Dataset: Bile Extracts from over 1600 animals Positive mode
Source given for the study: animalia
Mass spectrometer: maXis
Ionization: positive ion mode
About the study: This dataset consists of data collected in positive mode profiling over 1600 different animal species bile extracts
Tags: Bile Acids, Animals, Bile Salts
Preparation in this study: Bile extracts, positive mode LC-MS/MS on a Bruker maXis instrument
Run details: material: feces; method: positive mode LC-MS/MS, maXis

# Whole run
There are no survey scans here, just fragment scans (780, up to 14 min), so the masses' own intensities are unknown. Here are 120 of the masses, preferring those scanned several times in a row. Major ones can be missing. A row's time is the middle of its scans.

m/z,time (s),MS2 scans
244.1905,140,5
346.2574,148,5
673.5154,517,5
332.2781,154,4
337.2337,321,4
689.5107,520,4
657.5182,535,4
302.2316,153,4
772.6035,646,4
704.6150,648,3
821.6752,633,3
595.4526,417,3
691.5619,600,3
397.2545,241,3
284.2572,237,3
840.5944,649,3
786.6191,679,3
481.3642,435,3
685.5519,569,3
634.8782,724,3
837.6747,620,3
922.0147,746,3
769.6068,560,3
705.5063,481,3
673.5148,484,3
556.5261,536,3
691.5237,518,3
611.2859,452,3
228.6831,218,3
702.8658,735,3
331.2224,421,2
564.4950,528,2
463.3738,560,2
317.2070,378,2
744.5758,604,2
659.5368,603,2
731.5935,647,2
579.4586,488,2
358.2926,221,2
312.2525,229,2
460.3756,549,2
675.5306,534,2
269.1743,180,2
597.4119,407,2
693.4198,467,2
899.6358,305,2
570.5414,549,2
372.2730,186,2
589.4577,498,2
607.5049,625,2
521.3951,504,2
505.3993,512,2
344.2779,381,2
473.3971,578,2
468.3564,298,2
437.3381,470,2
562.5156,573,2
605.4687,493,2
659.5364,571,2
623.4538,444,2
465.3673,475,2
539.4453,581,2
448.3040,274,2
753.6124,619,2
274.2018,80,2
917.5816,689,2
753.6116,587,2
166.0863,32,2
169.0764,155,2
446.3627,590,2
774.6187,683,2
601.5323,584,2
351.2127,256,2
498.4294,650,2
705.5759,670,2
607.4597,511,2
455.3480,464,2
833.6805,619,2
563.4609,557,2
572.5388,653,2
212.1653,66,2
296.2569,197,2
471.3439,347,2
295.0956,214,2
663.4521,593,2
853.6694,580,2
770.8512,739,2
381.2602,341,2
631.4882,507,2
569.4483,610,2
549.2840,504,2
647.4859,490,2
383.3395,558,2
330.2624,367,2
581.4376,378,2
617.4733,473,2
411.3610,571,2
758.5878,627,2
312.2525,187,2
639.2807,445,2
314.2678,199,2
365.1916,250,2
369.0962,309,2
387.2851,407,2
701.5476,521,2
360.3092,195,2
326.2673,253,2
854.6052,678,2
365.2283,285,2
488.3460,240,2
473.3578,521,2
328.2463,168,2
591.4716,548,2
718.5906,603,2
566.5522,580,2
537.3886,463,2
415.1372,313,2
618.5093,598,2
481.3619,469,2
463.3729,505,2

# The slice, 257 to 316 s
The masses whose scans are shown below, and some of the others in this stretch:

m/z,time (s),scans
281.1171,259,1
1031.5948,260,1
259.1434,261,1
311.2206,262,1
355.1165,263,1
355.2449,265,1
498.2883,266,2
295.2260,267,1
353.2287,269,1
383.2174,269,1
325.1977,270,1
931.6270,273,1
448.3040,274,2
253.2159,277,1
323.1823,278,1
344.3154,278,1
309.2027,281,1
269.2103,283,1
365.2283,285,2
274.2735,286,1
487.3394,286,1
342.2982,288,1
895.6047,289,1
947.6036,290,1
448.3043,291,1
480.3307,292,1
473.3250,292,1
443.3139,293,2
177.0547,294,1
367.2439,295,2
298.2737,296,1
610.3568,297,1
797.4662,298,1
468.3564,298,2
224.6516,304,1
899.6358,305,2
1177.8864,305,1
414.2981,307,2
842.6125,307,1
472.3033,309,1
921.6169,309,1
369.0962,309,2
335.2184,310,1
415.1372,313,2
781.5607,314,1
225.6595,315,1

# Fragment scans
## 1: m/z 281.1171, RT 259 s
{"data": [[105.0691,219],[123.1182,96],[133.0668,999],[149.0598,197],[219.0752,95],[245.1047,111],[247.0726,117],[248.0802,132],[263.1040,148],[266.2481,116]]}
Best ion formula, uncertain: C18H17O3+.

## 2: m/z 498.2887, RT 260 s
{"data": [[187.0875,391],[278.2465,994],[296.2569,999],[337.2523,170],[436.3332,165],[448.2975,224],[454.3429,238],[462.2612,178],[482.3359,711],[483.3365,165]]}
[M+H-H2O]+ of C26H45NO7S; probably Taurocholic acid, CC(CCC(=O)NCCS(=O)(=O)O)C1CCC2C3C(O)CC4CC(O)CCC4(C)C3CC(O)C12C or a near isomer. (p = 0.83). Class: Steroids and steroid derivatives. This scan alone may not settle the call.
Ranked candidates for C26H45NO7S [M+H-H2O]+: Taurocholic acid, CC(CCC(=O)NCCS(=O)(=O)O)C1CCC2C3C(O)CC4CC(O)CCC4(C)C3CC(O)C12C 0.39 | CC(CCC(=O)NCCS(=O)(=O)O)C1CCC2C3(O)CCC4CC(O)CCC4(C)C3CC(O)C12C 0.05 | none of these 0.56
Peak formulas, by exact mass: 278.2465 C18H32NO+ | 296.2569 C18H34NO2+

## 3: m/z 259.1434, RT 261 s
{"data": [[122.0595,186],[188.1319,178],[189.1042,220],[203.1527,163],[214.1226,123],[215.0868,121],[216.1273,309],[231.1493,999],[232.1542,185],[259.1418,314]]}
Best ion formula, uncertain: C15H19N2O2+. (p = 0.59).
Peak formulas, by exact mass: 122.0595 C7H8NO+ | 203.1527 C13H19N2+ loss of C2O2 | 214.1226 C14H16NO+ loss of CH3NO | 231.1493 C14H19N2O+ loss of CO | 259.1418 C15H19N2O2+ (precursor)

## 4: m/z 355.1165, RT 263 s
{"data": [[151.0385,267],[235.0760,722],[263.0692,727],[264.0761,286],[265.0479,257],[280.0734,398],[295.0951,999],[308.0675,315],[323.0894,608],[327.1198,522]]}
Ion C20H19O6+, likely [M+H]+ of C20H18O6; structure open. (p = 0.84).
Peak formulas, by exact mass: 151.0385 C8H7O3+ | 235.0760 C16H11O2+ | 263.0692 C17H11O3+ loss of C3H8O3 | 265.0479 C16H9O4+ loss of C4H10O2 | 295.0951 C18H15O4+ loss of C2H4O2 | 323.0894 C19H15O5+ loss of CH4O | 327.1198 C19H19O5+ loss of CO

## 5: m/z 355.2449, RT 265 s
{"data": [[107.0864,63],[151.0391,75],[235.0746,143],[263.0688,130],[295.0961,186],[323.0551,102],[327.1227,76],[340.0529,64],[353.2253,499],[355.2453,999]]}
By mass alone: 107.0864 C8H11+. No formula scored well. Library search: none.

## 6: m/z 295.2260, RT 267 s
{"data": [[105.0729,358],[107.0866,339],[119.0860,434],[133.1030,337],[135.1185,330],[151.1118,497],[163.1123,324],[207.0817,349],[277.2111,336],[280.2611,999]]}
Composition C18H31O3+; not identified further. Much of the strong signal is not assigned to this ion.

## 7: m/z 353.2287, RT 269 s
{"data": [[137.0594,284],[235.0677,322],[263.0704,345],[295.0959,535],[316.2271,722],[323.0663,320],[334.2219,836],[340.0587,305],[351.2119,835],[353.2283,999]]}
Best ion formula, uncertain: C20H33O5+. This spectrum alone may not be enough to confirm it. Much of the strong signal is not assigned to this ion.

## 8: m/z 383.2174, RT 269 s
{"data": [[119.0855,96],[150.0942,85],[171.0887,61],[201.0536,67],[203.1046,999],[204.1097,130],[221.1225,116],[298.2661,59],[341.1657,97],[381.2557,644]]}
Best ion formula, uncertain: C22H32NaO4+. (p = 0.53).
Peak formulas, by exact mass: 119.0855 C9H11+

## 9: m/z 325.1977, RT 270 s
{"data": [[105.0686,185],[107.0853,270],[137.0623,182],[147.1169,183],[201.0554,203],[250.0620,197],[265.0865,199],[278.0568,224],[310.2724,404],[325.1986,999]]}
No formula scored well. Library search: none.

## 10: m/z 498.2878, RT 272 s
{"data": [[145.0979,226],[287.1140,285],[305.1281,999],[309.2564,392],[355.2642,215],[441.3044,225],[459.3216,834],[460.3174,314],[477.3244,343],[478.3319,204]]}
Composition C26H44NO6S+; not identified further. This scan alone may not settle the call.

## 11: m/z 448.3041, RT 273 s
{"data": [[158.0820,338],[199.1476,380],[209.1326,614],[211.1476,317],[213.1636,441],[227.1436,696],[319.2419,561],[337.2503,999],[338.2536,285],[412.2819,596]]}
Composition C26H42NO5+; not identified further. (p = 1.00). Class: Steroids and steroid derivatives.
Peak formulas, by exact mass: 158.0820 C7H12NO3+ | 199.1476 C15H19+ | 209.1326 C16H17+ | 211.1476 C16H19+ | 213.1636 C16H21+ | 227.1436 C16H19O+ | 319.2419 C24H31+ | 337.2503 C24H33O+ | 412.2819 C26H38NO3+ loss of 2 H2O

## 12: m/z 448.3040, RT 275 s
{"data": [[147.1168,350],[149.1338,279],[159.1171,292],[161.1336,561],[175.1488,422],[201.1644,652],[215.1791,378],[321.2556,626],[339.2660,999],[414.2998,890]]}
Tentatively glycocholic acid, CC(CCC(=O)NCC(=O)O)C1CCC2C3C(O)CC4CC(O)CCC4(C)C3CC(O)C12C or a related isomer (C26H43NO6, [M+H-H2O]+). (p = 0.66). Class: Steroids and steroid derivatives.
Peak formulas, by exact mass: 147.1168 C11H15+ | 149.1338 C11H17+ | 159.1171 C12H15+ | 161.1336 C12H17+ | 175.1488 C13H19+ | 201.1644 C15H21+ | 215.1791 C16H23+ | 321.2556 C24H33+ | 339.2660 C24H35O+

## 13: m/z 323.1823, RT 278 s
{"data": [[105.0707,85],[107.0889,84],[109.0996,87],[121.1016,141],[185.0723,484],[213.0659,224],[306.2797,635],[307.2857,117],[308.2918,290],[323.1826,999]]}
Best ion formula, uncertain: C18H27O5+. This spectrum alone may not be enough to confirm it. Much of the strong signal is not assigned to this ion.

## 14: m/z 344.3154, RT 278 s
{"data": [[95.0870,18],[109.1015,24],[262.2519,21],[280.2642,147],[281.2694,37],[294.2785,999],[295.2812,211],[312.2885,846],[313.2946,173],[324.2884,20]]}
Best ion formula, uncertain: C20H42NO3+. (p = 0.81).
Peak formulas, by exact mass: 280.2642 C18H34NO+ | 294.2785 C19H36NO+ | 312.2885 C19H38NO2+ loss of CH4O

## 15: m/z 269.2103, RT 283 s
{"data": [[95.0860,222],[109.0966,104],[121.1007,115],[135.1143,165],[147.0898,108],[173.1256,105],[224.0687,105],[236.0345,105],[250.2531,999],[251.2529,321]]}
By mass alone: 95.0860 C7H11+. No formula scored well. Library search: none.

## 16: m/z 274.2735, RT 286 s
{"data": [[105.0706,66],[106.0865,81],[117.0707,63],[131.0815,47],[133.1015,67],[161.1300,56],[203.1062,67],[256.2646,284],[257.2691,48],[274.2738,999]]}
Best ion formula, uncertain: C16H36NO2+.

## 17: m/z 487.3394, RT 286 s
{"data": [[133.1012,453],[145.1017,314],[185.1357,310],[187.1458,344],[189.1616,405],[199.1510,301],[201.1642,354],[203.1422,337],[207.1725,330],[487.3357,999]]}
Composition C30H47O5+; not identified further. (p = 0.98).
Peak formulas, by exact mass: 133.1012 C10H13+ | 145.1017 C11H13+ | 189.1616 C14H21+ | 201.1642 C15H21+ | 203.1422 C14H19O+ | 207.1725 C14H23O+ | 487.3357 C30H47O5+ (precursor)

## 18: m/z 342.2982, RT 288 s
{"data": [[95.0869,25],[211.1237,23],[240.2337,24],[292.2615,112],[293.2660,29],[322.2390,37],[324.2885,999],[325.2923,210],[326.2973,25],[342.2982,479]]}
Ion C20H40NO3+, likely [M+H]+ of C20H39NO3; structure open. (p = 0.88).
Peak formulas, by exact mass: 292.2615 C19H34NO+ | 324.2885 C20H38NO2+ loss of H2O | 342.2982 C20H40NO3+ (precursor)

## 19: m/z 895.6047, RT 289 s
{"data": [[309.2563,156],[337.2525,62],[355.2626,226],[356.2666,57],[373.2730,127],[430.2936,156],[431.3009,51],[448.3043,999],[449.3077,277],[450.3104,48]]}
Best ion formula, uncertain: C52H83N2O10+. (p = 0.84). Class: Steroids and steroid derivatives.
Peak formulas, by exact mass: 337.2525 C24H33O+ | 430.2936 C26H40NO4+

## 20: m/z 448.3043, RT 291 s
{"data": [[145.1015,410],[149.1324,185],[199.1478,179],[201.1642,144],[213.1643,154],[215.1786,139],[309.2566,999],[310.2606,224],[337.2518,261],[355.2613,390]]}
Composition C26H42NO5+; not identified further. (p = 1.00). Class: Steroids and steroid derivatives.
Peak formulas, by exact mass: 145.1015 C11H13+ | 149.1324 C11H17+ | 199.1478 C15H19+ | 201.1642 C15H21+ | 213.1643 C16H21+ | 215.1786 C16H23+ | 309.2566 C23H33+ | 337.2518 C24H33O+ | 355.2613 C24H35O2+ loss of C2H7NO3

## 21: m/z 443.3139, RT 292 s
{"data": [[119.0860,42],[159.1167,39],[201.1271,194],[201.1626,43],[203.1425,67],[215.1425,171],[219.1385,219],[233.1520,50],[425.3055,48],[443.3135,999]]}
Neutral losses: H2O to 425.3055. Ranked ion formulas (unconfirmed): C28H43O4+, score 0.90. Under C28H43O4+: peaks explained: 425.3055 C28H41O3+, 233.1520 C15H21O2+, 219.1385 C14H19O2+, 215.1425 C15H19O+, 203.1425 C14H19O+, 201.1626 C15H21+, 201.1271 C14H17O+, 159.1167 C12H15+, 119.0860 C9H11+. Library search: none. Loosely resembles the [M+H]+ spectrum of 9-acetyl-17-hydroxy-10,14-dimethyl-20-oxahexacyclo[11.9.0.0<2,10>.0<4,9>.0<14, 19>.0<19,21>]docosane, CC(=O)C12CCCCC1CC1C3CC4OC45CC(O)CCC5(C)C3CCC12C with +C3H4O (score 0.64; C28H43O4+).

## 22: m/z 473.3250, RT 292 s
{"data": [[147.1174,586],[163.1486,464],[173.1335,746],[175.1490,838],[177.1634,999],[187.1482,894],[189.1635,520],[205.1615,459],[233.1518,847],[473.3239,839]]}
Ion C29H45O5+, likely [M+H]+ of C29H44O5; structure open. (p = 0.83).
Peak formulas, by exact mass: 147.1174 C11H15+ | 163.1486 C12H19+ | 173.1335 C13H17+ | 175.1490 C13H19+ | 177.1634 C13H21+ | 187.1482 C14H19+ | 189.1635 C14H21+ | 233.1518 C15H21O2+ | 473.3239 C29H45O5+ (precursor)

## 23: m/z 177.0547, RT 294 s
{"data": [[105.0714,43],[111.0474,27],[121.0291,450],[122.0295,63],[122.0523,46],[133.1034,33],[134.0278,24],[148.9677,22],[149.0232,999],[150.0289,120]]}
[M+H-H2O]+ of C10H10O4; best candidate, uncertain: Monoethyl phthalate, CCOC(=O)c1ccccc1C(=O)O. (p = 0.59). Class: Benzene and substituted derivatives.
Ranked candidates for C10H10O4 [M+H-H2O]+: Monoethyl phthalate, CCOC(=O)c1ccccc1C(=O)O 0.59 | none of these 0.41
Peak formulas, by exact mass: 105.0714 C8H9+ loss of C2O3 | 121.0291 C7H5O2+ loss of C3H4O | 149.0232 C8H5O3+ loss of C2H4

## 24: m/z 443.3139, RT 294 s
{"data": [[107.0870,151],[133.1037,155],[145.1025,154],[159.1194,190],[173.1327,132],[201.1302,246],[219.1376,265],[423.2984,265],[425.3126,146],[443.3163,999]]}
Best ion formula, uncertain: C28H43O4+.

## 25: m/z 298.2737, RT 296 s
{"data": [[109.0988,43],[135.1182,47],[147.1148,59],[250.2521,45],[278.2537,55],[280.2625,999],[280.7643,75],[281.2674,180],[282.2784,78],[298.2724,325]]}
Ion C18H36NO2+, likely [M+H]+ of C18H35NO2; structure open. (p = 0.72).
Peak formulas, by exact mass: 135.1182 C10H15+ | 250.2521 C17H32N+ loss of CH4O2 | 280.2625 C18H34NO+ loss of H2O | 298.2724 C18H36NO2+ (precursor)

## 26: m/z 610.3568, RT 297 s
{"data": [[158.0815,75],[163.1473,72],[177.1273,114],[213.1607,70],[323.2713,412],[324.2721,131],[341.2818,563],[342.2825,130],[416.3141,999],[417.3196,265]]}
Tentatively CC(CCC(=O)NCC(=O)O)C1CCC2C3CCC4CC(OC5OC(C(=O)O)C(O)C(O)C5O)CCC4(C)C3CCC12C or a related isomer (C32H51NO10, [M+H]+). (p = 0.57). Class: Steroids and steroid derivatives.
Peak formulas, by exact mass: 158.0815 C7H12NO3+ | 163.1473 C12H19+ | 177.1273 C12H17O+ | 323.2713 C24H35+ | 341.2818 C24H37O+ | 416.3141 C26H42NO3+

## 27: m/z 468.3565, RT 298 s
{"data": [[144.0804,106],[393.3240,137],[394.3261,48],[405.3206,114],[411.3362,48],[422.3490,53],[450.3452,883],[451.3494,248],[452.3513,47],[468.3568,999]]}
Neutral losses: H2O to 450.3452, C2H5NO2 to 393.3240. No formula scored well. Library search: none.

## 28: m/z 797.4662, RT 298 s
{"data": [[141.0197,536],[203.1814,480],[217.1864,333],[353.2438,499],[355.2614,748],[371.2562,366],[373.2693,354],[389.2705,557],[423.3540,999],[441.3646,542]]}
Best ion formula, uncertain: C42H69O14+. (p = 0.80).
Ranked candidates for C42H68O14 [M+H]+: Soyasaponin III, CC1(C)CC(O)C2(C)CCC3(C)C(=CCC4C5(C)CCC(OC6OC(C(=O)O)C(O)C(O)C6OC6OC(CO)C(O)C(O)C6O)C(C)(CO)C5CCC43C)C2C1 0.39 | CC1(C)CCC2(CO)C(O)CC3(C)C(=CCC4C5(C)CCC(OC6OC(C(=O)O)C(O)C(OC7OC(CO)C(O)C(O)C7O)C6O)C(C)(C)C5CCC43C)C2C1 0.06 | CC1(C)CC2C3=CCC4C5(C)CCC(OC6OC(C(=O)O)C(O)C(O)C6OC6OC(CO)C(O)C(O)C6O)C(C)(CO)C5CCC4(C)C3(C)CCC2(C)CC1O 0.03 | none of these 0.52
Peak formulas, by exact mass: 141.0197 C6H5O4+ | 203.1814 C15H23+ | 353.2438 C24H33O2+ | 355.2614 C24H35O2+ | 371.2562 C24H35O3+ | 373.2693 C24H37O3+ | 389.2705 C24H37O4+

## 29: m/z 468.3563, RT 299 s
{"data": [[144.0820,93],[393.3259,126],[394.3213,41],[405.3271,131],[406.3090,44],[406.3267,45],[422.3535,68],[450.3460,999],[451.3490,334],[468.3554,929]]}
Neutral losses: H2O to 450.3460, C2H5NO2 to 393.3259. No formula scored well. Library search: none.

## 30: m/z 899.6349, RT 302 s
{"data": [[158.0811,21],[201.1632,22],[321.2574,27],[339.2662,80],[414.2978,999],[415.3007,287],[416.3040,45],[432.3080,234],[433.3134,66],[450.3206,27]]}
Composition C52H87N2O10+; not identified further. (p = 1.00). Class: Steroids and steroid derivatives.
Peak formulas, by exact mass: 414.2978 C26H40NO3+ | 432.3080 C26H42NO4+

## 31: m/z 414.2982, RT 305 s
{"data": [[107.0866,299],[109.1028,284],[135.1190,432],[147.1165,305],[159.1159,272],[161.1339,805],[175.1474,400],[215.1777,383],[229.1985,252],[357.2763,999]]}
Best ion formula, uncertain: C26H40NO3+. (p = 0.80). Class: Steroids and steroid derivatives. May be an in-source fragment.
Peak formulas, by exact mass: 107.0866 C8H11+ | 109.1028 C8H13+ | 147.1165 C11H15+ | 159.1159 C12H15+ | 161.1339 C12H17+ | 175.1474 C13H19+ | 215.1777 C16H23+ | 357.2763 C24H37O2+ loss of C2H3NO

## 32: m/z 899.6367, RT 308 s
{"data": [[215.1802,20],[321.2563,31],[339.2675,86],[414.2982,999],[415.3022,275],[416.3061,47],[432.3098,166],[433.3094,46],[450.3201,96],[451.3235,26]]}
Composition C52H87N2O10+; not identified further. This scan alone may not settle the call. (p = 0.97).
Peak formulas, by exact mass: 414.2982 C26H40NO3+ | 432.3098 C26H42NO4+ | 450.3201 C26H44NO5+

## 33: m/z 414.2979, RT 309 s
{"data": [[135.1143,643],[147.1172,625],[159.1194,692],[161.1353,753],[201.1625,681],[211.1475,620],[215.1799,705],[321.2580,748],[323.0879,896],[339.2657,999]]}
Composition C26H40NO3+; not identified further. (p = 0.98). Class: Steroids and steroid derivatives.
Peak formulas, by exact mass: 147.1172 C11H15+ | 201.1625 C15H21+ | 211.1475 C16H19+ | 215.1799 C16H23+ | 321.2580 C24H33+ loss of C2H7NO3 | 339.2657 C24H35O+ loss of C2H5NO2

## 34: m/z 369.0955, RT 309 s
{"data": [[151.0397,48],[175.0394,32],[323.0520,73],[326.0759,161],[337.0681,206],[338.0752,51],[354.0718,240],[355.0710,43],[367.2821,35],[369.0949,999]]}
Neutral losses: CH4O to 337.0681, C2H6O to 323.0520. No formula scored well. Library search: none.

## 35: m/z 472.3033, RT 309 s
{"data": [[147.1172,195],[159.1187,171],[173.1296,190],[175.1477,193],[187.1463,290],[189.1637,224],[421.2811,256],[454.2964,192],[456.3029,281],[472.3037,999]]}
Best ion formula, uncertain: C28H42NO5+. (p = 0.55).
Peak formulas, by exact mass: 147.1172 C11H15+ | 175.1477 C13H19+ | 187.1463 C14H19+ | 189.1637 C14H21+ | 454.2964 C28H40NO4+ loss of H2O | 472.3037 C28H42NO5+ (precursor)

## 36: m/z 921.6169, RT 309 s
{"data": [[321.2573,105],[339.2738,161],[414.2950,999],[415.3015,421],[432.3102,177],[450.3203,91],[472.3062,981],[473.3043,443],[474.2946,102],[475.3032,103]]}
Composition C52H86N2NaO10+; not identified further. Another ion of the same compound would help confirm this. (p = 0.96).
Peak formulas, by exact mass: 414.2950 C24H41NNaO3+

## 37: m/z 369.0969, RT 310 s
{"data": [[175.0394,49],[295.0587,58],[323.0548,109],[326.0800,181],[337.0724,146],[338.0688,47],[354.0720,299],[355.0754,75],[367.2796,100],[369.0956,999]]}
Neutral losses: CH4O to 337.0724, C2H6O to 323.0548. No formula scored well. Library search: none.

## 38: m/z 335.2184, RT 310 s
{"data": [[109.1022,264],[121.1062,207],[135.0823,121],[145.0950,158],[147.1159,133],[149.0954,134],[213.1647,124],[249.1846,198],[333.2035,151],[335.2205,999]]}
Best ion formula, uncertain: C20H31O4+.

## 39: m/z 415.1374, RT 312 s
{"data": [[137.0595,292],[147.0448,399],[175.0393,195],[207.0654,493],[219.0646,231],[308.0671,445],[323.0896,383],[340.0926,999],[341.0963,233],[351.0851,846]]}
Tentatively COC(=O)C=Cc1ccc(OC(=Cc2ccc(O)c(OC)c2)C(=O)OC)c(OC)c1 or a related isomer (C22H22O8, [M+H]+). (p = 0.50).
Ranked candidates for C22H22O8 [M+H]+: COC(=O)C=Cc1ccc(OC(=Cc2ccc(O)c(OC)c2)C(=O)OC)c(OC)c1 0.38 | COC(=O)C=Cc1ccc(OC(=Cc2ccc(O)cc2OC)C(=O)OC)cc1OC 0.07 | COC(=O)C=Cc1cc(OC)c2c(c1)C(C(=O)OC)C(c1ccc(O)c(OC)c1)O2 0.05 | none of these 0.50
Peak formulas, by exact mass: 137.0595 C8H9O2+ | 147.0448 C9H7O2+ | 175.0393 C10H7O3+ | 207.0654 C11H11O4+ | 219.0646 C12H11O4+ | 323.0896 C19H15O5+ loss of C3H8O3 | 351.0851 C20H15O6+

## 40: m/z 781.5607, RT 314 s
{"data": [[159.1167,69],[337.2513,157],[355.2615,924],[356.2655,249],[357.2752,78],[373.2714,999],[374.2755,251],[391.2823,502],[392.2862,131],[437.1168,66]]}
Composition C48H77O8+; not identified further. (p = 1.00). Class: Steroids and steroid derivatives.
Peak formulas, by exact mass: 159.1167 C12H15+ | 337.2513 C24H33O+ | 355.2615 C24H35O2+ | 357.2752 C24H37O2+ | 373.2714 C24H37O3+ | 391.2823 C24H39O4+

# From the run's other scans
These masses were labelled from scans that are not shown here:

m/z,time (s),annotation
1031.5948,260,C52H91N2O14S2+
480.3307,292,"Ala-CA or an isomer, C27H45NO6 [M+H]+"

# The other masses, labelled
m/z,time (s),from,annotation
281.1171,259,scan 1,tentatively C18H17O3+
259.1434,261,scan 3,tentatively C15H19N2O2+
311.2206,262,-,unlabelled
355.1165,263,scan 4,probably C20H18O6 [M+H]+
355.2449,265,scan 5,unlabelled
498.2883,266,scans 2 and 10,"likely Taurocholic acid or an isomer, C26H45NO7S [M+H-H2O]+"
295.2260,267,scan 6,probably C18H31O3+ (the spectrum may be mixed)
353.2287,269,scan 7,tentatively C20H33O5+ (the spectrum may be mixed)
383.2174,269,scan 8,tentatively C22H32NaO4+
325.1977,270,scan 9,unlabelled
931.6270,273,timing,probably [2M+H]+ of the molecule that gives 448.3040 (tentatively glycocholic acid or an isomer)
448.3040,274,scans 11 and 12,"tentatively glycocholic acid or an isomer, C26H43NO6 [M+H-H2O]+"
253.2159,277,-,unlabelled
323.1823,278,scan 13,tentatively C18H27O5+ (the spectrum may be mixed)
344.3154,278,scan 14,tentatively C20H42NO3+
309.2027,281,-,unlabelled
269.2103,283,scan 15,unlabelled
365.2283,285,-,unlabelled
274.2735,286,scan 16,tentatively C16H36NO2+
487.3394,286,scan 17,C30H47O5+
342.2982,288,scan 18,probably C20H39NO3 [M+H]+
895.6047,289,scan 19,tentatively C52H83N2O10+
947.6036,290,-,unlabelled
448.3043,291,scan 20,C26H42NO5+
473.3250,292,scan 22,probably C29H44O5 [M+H]+
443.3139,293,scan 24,tentatively C28H43O4+
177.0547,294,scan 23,"tentatively Monoethyl phthalate, C10H10O4 [M+H-H2O]+, usually a lab contaminant"
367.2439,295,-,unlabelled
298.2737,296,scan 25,probably C18H35NO2 [M+H]+
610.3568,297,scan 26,"tentatively CC(CCC(=O)NCC(=O)O)C1CCC2C3CCC4CC(OC5OC(C(=O)O)C(O)C(O)C5O)CCC4(C)C3CCC12C or an isomer, C32H51NO10 [M+H]+"
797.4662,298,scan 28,tentatively C42H69O14+
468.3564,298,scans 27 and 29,unlabelled
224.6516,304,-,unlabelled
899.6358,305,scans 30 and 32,C52H87N2O10+
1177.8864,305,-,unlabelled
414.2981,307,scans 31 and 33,tentatively C26H40NO3+
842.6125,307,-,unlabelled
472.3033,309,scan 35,tentatively C28H42NO5+
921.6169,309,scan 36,probably C52H86N2NaO10+
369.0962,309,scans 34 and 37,unlabelled
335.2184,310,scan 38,tentatively C20H31O4+
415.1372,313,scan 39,"tentatively COC(=O)C=Cc1ccc(OC(=Cc2ccc(O)c(OC)c2)C(=O)OC)c(OC)c1 or an isomer, C22H22O8 [M+H]+"
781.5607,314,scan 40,C48H77O8+
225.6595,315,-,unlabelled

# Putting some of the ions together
- At 274 s, 2 masses probably come from one molecule, tentatively glycocholic acid or an isomer (C26H43NO6): 448.3040 [M+H-H2O]+ and 931.6270 [2M+H]+.